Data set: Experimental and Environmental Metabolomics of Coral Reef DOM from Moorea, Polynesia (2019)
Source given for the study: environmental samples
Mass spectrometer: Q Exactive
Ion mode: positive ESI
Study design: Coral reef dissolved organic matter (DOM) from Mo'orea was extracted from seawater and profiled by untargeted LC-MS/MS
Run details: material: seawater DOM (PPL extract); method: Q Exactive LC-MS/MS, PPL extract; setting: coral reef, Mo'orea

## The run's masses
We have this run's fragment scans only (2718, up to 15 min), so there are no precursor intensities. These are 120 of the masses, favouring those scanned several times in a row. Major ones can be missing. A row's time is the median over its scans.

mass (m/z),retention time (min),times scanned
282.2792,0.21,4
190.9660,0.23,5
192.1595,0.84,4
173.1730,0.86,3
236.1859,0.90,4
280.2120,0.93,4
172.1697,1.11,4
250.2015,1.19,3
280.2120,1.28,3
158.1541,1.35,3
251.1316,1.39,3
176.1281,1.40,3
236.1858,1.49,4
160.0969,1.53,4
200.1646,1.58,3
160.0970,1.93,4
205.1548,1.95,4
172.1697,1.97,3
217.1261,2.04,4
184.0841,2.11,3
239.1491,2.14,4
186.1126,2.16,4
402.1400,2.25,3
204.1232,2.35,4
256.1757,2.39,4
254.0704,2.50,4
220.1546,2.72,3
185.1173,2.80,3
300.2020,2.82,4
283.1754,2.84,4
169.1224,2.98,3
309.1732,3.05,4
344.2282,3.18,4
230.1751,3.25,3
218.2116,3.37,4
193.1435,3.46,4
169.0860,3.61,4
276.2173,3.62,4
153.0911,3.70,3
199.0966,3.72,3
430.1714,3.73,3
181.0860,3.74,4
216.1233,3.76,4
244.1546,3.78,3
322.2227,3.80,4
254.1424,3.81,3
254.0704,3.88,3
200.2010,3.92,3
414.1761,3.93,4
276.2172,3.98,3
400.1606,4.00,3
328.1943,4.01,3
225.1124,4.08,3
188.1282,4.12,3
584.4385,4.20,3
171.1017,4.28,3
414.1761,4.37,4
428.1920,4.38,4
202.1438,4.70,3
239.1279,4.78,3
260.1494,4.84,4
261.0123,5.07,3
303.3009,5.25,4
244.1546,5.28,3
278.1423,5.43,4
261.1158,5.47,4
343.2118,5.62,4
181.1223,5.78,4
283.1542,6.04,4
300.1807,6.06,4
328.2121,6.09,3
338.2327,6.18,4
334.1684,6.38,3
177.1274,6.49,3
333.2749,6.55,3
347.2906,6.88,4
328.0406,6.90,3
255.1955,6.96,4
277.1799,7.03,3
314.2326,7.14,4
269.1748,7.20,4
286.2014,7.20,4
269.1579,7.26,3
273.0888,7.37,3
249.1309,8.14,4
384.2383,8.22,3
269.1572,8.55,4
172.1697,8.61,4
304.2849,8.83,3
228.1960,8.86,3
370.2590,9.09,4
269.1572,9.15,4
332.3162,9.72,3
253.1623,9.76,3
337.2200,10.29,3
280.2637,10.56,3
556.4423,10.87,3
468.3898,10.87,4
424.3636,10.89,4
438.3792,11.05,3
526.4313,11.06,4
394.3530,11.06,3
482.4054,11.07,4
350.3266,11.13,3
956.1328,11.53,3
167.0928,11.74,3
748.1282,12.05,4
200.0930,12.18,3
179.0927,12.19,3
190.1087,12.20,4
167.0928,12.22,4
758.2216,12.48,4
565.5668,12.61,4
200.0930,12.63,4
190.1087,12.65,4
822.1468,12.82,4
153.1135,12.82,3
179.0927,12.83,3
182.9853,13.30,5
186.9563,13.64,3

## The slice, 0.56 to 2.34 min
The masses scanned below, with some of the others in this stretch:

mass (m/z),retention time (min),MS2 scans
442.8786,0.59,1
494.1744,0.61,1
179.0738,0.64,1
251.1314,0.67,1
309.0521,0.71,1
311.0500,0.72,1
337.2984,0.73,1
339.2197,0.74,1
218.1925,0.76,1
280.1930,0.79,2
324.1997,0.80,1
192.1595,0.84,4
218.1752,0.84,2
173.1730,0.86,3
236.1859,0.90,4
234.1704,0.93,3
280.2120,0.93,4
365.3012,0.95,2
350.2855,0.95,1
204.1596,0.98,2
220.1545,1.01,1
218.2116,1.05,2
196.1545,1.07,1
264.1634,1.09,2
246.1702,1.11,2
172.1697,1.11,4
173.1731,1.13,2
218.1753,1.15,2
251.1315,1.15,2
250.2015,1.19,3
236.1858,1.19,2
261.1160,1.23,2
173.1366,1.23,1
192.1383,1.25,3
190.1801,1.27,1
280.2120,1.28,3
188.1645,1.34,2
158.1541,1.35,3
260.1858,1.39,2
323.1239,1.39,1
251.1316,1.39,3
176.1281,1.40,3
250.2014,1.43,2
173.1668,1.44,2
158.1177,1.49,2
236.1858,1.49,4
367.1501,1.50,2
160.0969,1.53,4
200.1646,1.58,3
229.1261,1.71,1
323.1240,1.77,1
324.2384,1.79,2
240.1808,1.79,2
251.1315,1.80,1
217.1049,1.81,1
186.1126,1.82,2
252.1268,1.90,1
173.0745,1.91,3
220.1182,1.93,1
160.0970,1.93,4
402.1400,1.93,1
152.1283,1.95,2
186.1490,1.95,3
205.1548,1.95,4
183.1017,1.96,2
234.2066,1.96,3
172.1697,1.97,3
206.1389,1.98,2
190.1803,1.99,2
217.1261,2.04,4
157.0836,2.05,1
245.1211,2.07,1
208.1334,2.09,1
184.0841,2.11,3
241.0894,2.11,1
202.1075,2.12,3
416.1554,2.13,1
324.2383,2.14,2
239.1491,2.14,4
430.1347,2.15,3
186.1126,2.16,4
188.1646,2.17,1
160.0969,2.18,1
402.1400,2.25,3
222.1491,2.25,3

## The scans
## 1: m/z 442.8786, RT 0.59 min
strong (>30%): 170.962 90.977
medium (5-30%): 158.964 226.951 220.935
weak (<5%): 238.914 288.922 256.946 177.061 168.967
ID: Reads as inorganic or metal-containing ion.

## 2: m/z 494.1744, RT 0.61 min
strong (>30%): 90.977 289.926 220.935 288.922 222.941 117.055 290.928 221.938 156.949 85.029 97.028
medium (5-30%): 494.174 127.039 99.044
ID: Small ions: 127.039 C6H7O3+, 117.055 C5H9O3+, 99.044 C5H7O2+, 97.028 C5H5O2+, 85.029 C4H5O2+.

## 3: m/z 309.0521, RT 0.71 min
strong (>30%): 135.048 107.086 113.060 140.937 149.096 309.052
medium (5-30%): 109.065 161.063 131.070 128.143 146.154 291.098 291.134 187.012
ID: Small ions: 149.096 C10H13O+, 113.060 C6H9O2+, 109.065 C7H9O+, 107.086 C8H11+.

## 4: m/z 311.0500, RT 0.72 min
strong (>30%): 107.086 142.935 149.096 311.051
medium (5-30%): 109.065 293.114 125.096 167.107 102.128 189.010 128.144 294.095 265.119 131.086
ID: Small ions: 109.065 C7H9O+, 107.086 C8H11+, 102.128 C6H16N+.

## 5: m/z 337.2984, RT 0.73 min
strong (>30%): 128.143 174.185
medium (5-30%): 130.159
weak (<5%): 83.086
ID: Small ions: 174.185 C10H24NO+, 130.159 C8H20N+, 128.143 C8H18N+.

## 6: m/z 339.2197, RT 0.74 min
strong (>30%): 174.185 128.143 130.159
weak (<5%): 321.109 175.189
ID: Formula candidates: C18H32N2O2P+ 0.11. Small ions: 174.185 C10H24NO+, 130.159 C8H20N+, 128.143 C8H18N+.

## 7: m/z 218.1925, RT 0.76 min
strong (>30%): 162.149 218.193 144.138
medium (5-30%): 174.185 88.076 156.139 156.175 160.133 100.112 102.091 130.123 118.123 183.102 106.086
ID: Small ions: 156.175 C10H22N+, 100.112 C6H14N+.

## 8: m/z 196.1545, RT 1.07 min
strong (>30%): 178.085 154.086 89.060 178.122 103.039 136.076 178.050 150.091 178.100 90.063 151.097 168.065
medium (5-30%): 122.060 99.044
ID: Ion formula probably C8H22NO4+. A better scan would help confirm this.

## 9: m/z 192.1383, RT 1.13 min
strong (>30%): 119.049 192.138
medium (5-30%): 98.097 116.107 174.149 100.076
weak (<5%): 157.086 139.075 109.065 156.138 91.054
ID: [M+H]+ of C12H17NO, probably DEET, CCN(CC)C(=O)c1cccc(C)c1.
Peak formulas, by exact mass:
192.138: C12H18NO+ (precursor)
119.049: C8H7O+ (C4H11N lost)
116.107: C6H14NO+ (C6H4 lost)
100.076: C5H10NO+ (C7H8 lost)
98.097: C6H12N+ (C6H6O lost)
Possible structures for C12H17NO [M+H]+ (probability):
DEET, CCN(CC)C(=O)c1cccc(C)c1, p=0.78
N,N-diethyl-4-methylbenzamide, CCN(CC)C(=O)c1ccc(C)cc1, p=0.05
something else, p=0.17

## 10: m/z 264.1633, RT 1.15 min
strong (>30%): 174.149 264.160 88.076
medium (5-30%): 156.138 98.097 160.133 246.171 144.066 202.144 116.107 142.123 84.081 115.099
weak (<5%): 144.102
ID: Formula candidates: C12H26NO3S+ 0.55. Top candidate: [M+H]+ of C12H25NO3S. If C12H26NO3S+: fragment formulas: 202.144 C10H20NO3+, 174.149 C9H20NO2+, 160.133 C8H18NO2+, 156.138 C9H18NO+, 144.102 C7H14NO2+, 144.066 C6H10NO3+, 142.123 C8H16NO+, 116.107 C6H14NO+, 98.097 C6H12N+, 88.076 C4H10NO+, 84.081 C5H10N+.

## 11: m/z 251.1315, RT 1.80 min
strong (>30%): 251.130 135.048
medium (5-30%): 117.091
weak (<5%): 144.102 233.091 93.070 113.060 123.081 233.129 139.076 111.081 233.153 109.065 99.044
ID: Formula candidates: C11H23O4S+ 0.36. Small ions: 117.091 C6H13O2+, 93.070 C7H9+.

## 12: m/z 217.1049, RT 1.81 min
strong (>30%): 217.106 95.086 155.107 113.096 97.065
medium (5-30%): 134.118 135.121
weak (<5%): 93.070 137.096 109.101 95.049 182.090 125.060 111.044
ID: Ion formula probably C8H18NaO5+. Possibly formed in the source.
Peak formulas, by exact mass:
217.106: C8H18NaO5+ (precursor)
113.096: C7H13O+
97.065: C6H9O+
95.086: C7H11+
93.070: C7H9+

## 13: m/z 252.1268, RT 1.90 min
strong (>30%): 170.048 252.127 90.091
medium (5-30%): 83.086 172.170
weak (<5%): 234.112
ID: Formula candidates: C10H22NO4S+ 0.83. Top candidate: [M+H]+ of C10H21NO4S. If C10H22NO4S+: peaks explained: 172.170 C10H22NO+, 170.048 C4H12NO4S+, 90.091 C4H12NO+, 83.086 C6H11+.

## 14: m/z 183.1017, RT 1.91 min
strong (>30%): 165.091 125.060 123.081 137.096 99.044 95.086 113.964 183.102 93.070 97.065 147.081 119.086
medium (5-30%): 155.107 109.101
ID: Ion formula C10H15O3+; adduct and structure open.
Peak formulas, by exact mass:
183.102: C10H15O3+ (precursor)
165.091: C10H13O2+ (H2O lost)
155.107: C9H15O2+ (CO lost)
147.081: C10H11O+ (2 H2O lost)
137.096: C9H13O+ (CH2O2 lost)
125.060: C7H9O2+ (C3H6O lost)
119.086: C9H11+ (CH2O2 + H2O lost)
109.101: C8H13+ (C2H2O3 lost)
99.044: C5H7O2+ (C5H8O lost)
97.065: C6H9O+ (C4H6O2 lost)
95.086: C7H11+ (C3H4O3 lost)
93.070: C7H9+ (C3H6O3 lost)

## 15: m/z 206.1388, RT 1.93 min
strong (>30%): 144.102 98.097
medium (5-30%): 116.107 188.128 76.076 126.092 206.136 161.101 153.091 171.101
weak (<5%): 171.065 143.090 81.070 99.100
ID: Ion formula C9H20NO4+; adduct and structure open.
Peak formulas, by exact mass:
206.136: C9H20NO4+ (precursor)
188.128: C9H18NO3+ (H2O lost)
171.101: C9H15O3+ (H2O + NH3 lost)
153.091: C9H13O2+ (2 H2O + NH3 lost)
144.102: C7H14NO2+ (C2H6O2 lost)
126.092: C7H12NO+
116.107: C6H14NO+ (C3H6O3 lost)
98.097: C6H12N+
76.076: C3H10NO+

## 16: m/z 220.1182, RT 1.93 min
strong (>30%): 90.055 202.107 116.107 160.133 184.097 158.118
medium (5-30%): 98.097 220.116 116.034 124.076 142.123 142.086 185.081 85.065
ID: Formula C9H17NO5, ion [M+H]+. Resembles pantothenic acid (CC(C)(CO)C(O)C(=O)NCCC(=O)O) but not peak for peak; possibly an isomer.
Peak formulas, by exact mass:
220.116: C9H18NO5+ (precursor)
202.107: C9H16NO4+ (H2O lost)
184.097: C9H14NO3+ (2 H2O lost)
142.086: C7H12NO2+ (C2H6O3 lost)
124.076: C7H10NO+
116.034: C4H6NO3+
90.055: C3H8NO2+
85.065: C5H9O+

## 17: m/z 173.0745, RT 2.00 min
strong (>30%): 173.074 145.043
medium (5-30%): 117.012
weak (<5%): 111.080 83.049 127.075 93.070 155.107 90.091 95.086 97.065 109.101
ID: Likely formula C7H12N2OS ([M+H]+, ion C7H13N2OS+).
Peak formulas, by exact mass:
173.074: C7H13N2OS+ (precursor)
145.043: C5H9N2OS+ (C2H4 lost)
117.012: C3H5N2OS+ (C4H8 lost)
111.080: C7H11O+ (H2N2S lost)
83.049: C5H7O+ (C2H6N2S lost)

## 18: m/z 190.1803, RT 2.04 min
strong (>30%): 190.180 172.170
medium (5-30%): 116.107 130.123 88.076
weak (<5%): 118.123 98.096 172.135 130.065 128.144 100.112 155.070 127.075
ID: Ion formula C10H24NO2+; adduct and structure open.
Peak formulas, by exact mass:
190.180: C10H24NO2+ (precursor)
172.170: C10H22NO+ (H2O lost)
130.123: C7H16NO+ (C3H8O lost)
118.123: C6H16NO+ (C4H8O lost)
116.107: C6H14NO+ (C4H10O lost)
98.096: C6H12N+
88.076: C4H10NO+

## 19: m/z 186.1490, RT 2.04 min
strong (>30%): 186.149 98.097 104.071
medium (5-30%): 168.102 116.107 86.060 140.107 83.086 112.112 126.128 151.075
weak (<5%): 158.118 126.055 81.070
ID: Likely formula C10H19NO2 ([M+H]+, ion C10H20NO2+).
Peak formulas, by exact mass:
186.149: C10H20NO2+ (precursor)
158.118: C8H16NO2+ (C2H4 lost)
140.107: C8H14NO+ (C2H6O lost)
126.128: C8H16N+ (C2H4O2 lost)
116.107: C6H14NO+ (C4H6O lost)
112.112: C7H14N+ (C3H6O2 lost)
104.071: C4H10NO2+ (C6H10 lost)
98.097: C6H12N+ (C4H8O2 lost)
86.060: C4H8NO+
83.086: C6H11+
81.070: C6H9+

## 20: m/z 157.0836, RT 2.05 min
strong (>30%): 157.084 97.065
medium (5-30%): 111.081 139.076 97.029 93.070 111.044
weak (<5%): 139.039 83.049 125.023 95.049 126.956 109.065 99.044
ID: Ion formula C6H14NaO3+; adduct and structure open. Another ion of the same compound would help confirm this.

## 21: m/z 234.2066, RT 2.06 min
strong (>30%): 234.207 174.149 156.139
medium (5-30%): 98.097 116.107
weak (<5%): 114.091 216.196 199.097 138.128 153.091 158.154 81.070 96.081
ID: Ion formula C12H28NO3+; adduct and structure open.
Peak formulas, by exact mass:
234.207: C12H28NO3+ (precursor)
216.196: C12H26NO2+ (H2O lost)
174.149: C9H20NO2+ (C3H8O lost)
156.139: C9H18NO+
116.107: C6H14NO+
114.091: C6H12NO+
98.097: C6H12N+

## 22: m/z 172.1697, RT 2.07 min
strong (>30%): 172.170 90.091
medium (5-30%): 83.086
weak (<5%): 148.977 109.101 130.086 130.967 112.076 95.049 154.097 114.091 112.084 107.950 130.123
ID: Likely formula C10H21NO ([M+H]+, ion C10H22NO+).
Peak formulas, by exact mass:
172.170: C10H22NO+ (precursor)
109.101: C8H13+
90.091: C4H12NO+ (C6H10 lost)
83.086: C6H11+ (C4H11NO lost)

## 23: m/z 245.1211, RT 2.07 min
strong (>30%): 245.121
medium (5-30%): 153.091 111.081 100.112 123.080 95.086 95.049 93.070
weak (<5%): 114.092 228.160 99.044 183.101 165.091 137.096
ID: Small ions: 153.091 C9H13O2+, 137.096 C9H13O+, 111.081 C7H11O+, 99.044 C5H7O2+, 95.086 C7H11+, 95.049 C6H7O+, 93.070 C7H9+.

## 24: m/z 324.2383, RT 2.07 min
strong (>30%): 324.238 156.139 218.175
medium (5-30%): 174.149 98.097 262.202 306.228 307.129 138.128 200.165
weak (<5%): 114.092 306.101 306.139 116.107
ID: Ion formula C15H34NO6+; adduct and structure open.
Peak formulas, by exact mass:
324.238: C15H34NO6+ (precursor)
306.228: C15H32NO5+ (H2O lost)
262.202: C13H28NO4+ (C2H6O2 lost)
218.175: C11H24NO3+
174.149: C9H20NO2+
156.139: C9H18NO+
138.128: C9H16N+
116.107: C6H14NO+
114.092: C6H12NO+
98.097: C6H12N+

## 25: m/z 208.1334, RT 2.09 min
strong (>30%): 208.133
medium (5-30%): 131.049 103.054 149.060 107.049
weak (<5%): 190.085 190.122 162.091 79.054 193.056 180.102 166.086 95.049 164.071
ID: Ion formula C12H18NO2+; adduct and structure open.
Peak formulas, by exact mass:
208.133: C12H18NO2+ (precursor)
180.102: C10H14NO2+ (C2H4 lost)
166.086: C9H12NO2+ (C3H6 lost)
162.091: C10H12NO+ (C2H6O lost)
149.060: C9H9O2+ (C3H9N lost)
131.049: C9H7O+
107.049: C7H7O+
103.054: C8H7+
79.054: C6H7+

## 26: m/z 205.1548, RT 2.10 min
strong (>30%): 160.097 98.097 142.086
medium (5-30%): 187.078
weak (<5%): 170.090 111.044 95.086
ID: Ion formula C9H21N2O3+; adduct and structure open.
Peak formulas, by exact mass:
160.097: C7H14NO3+ (C2H7N lost)
142.086: C7H12NO2+
98.097: C6H12N+

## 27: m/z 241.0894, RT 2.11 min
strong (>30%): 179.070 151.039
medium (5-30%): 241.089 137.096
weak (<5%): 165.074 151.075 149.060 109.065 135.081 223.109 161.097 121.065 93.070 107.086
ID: Ion formula probably C12H17O3S+.
Peak formulas, by exact mass:
241.089: C12H17O3S+ (precursor)
179.070: C10H11O3+ (C2H6S lost)
151.039: C8H7O3+ (C4H10S lost)
137.096: C9H13O+
Possible structures for C12H17O3S [M]+ (probability):
COc1cc(C(=O)CC[S+](C)C)ccc1O (in silico), p=0.14
something else, p=0.86

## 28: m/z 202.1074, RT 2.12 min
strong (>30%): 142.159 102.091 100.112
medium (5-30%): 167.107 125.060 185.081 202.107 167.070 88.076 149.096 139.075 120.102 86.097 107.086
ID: Ion formula C9H16NO4+; adduct and structure open.
Peak formulas, by exact mass:
202.107: C9H16NO4+ (precursor)
185.081: C9H13O4+ (NH3 lost)
167.070: C9H11O3+ (H2O + NH3 lost)
139.075: C8H11O2+ (CH5NO2 lost)
125.060: C7H9O2+ (C2H7NO2 lost)
107.086: C8H11+ (CH5NO4 lost)

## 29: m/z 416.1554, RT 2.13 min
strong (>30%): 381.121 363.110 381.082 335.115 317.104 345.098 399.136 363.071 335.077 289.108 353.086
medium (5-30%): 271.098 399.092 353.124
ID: Ion formula C18H26NO10+; adduct and structure open.

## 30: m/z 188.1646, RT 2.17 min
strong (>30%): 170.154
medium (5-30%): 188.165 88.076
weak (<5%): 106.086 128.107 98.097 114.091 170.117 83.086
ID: Likely formula C10H21NO2 ([M+H]+, ion C10H22NO2+).
Peak formulas, by exact mass:
188.165: C10H22NO2+ (precursor)
170.154: C10H20NO+ (H2O lost)
106.086: C4H12NO2+ (C6H10 lost)
88.076: C4H10NO+

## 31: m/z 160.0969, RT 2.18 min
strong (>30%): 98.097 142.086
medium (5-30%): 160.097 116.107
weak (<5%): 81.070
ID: Likely formula C7H13NO3 ([M+H]+, ion C7H14NO3+).
Peak formulas, by exact mass:
160.097: C7H14NO3+ (precursor)
142.086: C7H12NO2+ (H2O lost)
116.107: C6H14NO+ (CO2 lost)
98.097: C6H12N+ (CH2O3 lost)
Possible structures for C7H13NO3 [M+H]+ (probability):
7-amino-3-oxoheptanoic acid, NCCCCC(=O)CC(=O)O, p=0.10
something else, p=0.90

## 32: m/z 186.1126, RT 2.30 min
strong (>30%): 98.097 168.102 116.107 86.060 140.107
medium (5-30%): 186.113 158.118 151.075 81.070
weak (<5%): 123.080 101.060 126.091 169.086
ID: Ion formula C9H16NO3+; adduct and structure open.
Peak formulas, by exact mass:
186.113: C9H16NO3+ (precursor)
168.102: C9H14NO2+ (H2O lost)
158.118: C8H16NO2+ (CO lost)
151.075: C9H11O2+ (H2O + NH3 lost)
140.107: C8H14NO+ (CH2O2 lost)
116.107: C6H14NO+ (C3H2O2 lost)
98.097: C6H12N+ (C3H4O3 lost)
86.060: C4H8NO+
81.070: C6H9+

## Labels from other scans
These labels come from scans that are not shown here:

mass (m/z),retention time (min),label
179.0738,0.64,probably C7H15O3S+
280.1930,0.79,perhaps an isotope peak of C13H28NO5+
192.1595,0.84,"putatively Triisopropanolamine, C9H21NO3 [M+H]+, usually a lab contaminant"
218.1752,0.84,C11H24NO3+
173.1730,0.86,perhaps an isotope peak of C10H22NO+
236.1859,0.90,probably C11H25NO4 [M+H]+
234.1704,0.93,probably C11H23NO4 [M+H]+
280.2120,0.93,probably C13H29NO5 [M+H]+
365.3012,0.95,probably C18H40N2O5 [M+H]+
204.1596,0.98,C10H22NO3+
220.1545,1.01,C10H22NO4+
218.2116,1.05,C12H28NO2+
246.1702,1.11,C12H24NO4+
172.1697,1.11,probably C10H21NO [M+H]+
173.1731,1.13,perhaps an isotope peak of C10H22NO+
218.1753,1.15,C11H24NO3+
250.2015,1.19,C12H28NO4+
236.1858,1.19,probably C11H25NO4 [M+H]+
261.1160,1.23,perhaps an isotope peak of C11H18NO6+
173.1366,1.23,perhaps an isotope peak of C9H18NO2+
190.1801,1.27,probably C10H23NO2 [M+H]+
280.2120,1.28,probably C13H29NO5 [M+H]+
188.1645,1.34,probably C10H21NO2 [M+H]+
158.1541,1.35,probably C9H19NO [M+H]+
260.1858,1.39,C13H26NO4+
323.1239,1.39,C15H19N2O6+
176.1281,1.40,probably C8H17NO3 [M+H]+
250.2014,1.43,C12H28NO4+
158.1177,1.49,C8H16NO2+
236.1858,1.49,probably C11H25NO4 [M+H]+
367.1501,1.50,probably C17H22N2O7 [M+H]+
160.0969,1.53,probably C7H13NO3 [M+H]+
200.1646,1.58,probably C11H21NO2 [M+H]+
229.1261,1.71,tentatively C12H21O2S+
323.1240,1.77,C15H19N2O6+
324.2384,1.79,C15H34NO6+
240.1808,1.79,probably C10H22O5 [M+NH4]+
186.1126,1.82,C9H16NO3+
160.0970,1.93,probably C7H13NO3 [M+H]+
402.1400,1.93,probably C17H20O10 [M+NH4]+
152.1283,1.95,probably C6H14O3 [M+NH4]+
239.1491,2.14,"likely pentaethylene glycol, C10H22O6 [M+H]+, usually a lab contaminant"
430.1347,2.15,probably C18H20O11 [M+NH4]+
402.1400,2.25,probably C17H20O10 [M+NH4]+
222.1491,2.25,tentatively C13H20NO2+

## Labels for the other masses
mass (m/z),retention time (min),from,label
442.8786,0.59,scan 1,probably an inorganic or metal-containing ion
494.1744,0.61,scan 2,no label
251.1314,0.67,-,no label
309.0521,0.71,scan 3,no label
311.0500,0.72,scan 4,no label
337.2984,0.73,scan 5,no label
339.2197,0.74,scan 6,no label
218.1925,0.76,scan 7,no label
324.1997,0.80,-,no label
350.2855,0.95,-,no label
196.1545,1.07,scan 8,tentatively C8H22NO4+
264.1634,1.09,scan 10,no label
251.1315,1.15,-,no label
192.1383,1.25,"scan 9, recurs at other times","likely DEET, C12H17NO [M+H]+ (perhaps background, or a peak's tail)"
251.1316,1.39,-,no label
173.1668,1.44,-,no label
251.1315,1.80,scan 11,no label
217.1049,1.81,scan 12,tentatively C8H18NaO5+
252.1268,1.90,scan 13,no label
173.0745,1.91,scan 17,probably C7H12N2OS [M+H]+
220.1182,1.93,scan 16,"tentatively pantothenic acid or an isomer, C9H17NO5 [M+H]+"
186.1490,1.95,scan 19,probably C10H19NO2 [M+H]+
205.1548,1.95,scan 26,C9H21N2O3+
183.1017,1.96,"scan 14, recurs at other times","C10H15O3+ (perhaps background, or a peak's tail)"
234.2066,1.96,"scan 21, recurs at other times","C12H28NO3+ (perhaps background, or a peak's tail)"
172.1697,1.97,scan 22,probably C10H21NO [M+H]+
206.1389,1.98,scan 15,C9H20NO4+
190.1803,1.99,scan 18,C10H24NO2+
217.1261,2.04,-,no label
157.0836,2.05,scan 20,probably C6H14NaO3+
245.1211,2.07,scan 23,no label
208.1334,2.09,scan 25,C12H18NO2+
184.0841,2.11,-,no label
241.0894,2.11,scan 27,tentatively C12H17O3S+
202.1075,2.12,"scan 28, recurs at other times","C9H16NO4+ (perhaps background, or a peak's tail)"
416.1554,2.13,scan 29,probably C18H26NO10+
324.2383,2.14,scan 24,C15H34NO6+
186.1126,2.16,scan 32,C9H16NO3+
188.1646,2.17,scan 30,probably C10H21NO2 [M+H]+
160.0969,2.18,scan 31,probably C7H13NO3 [M+H]+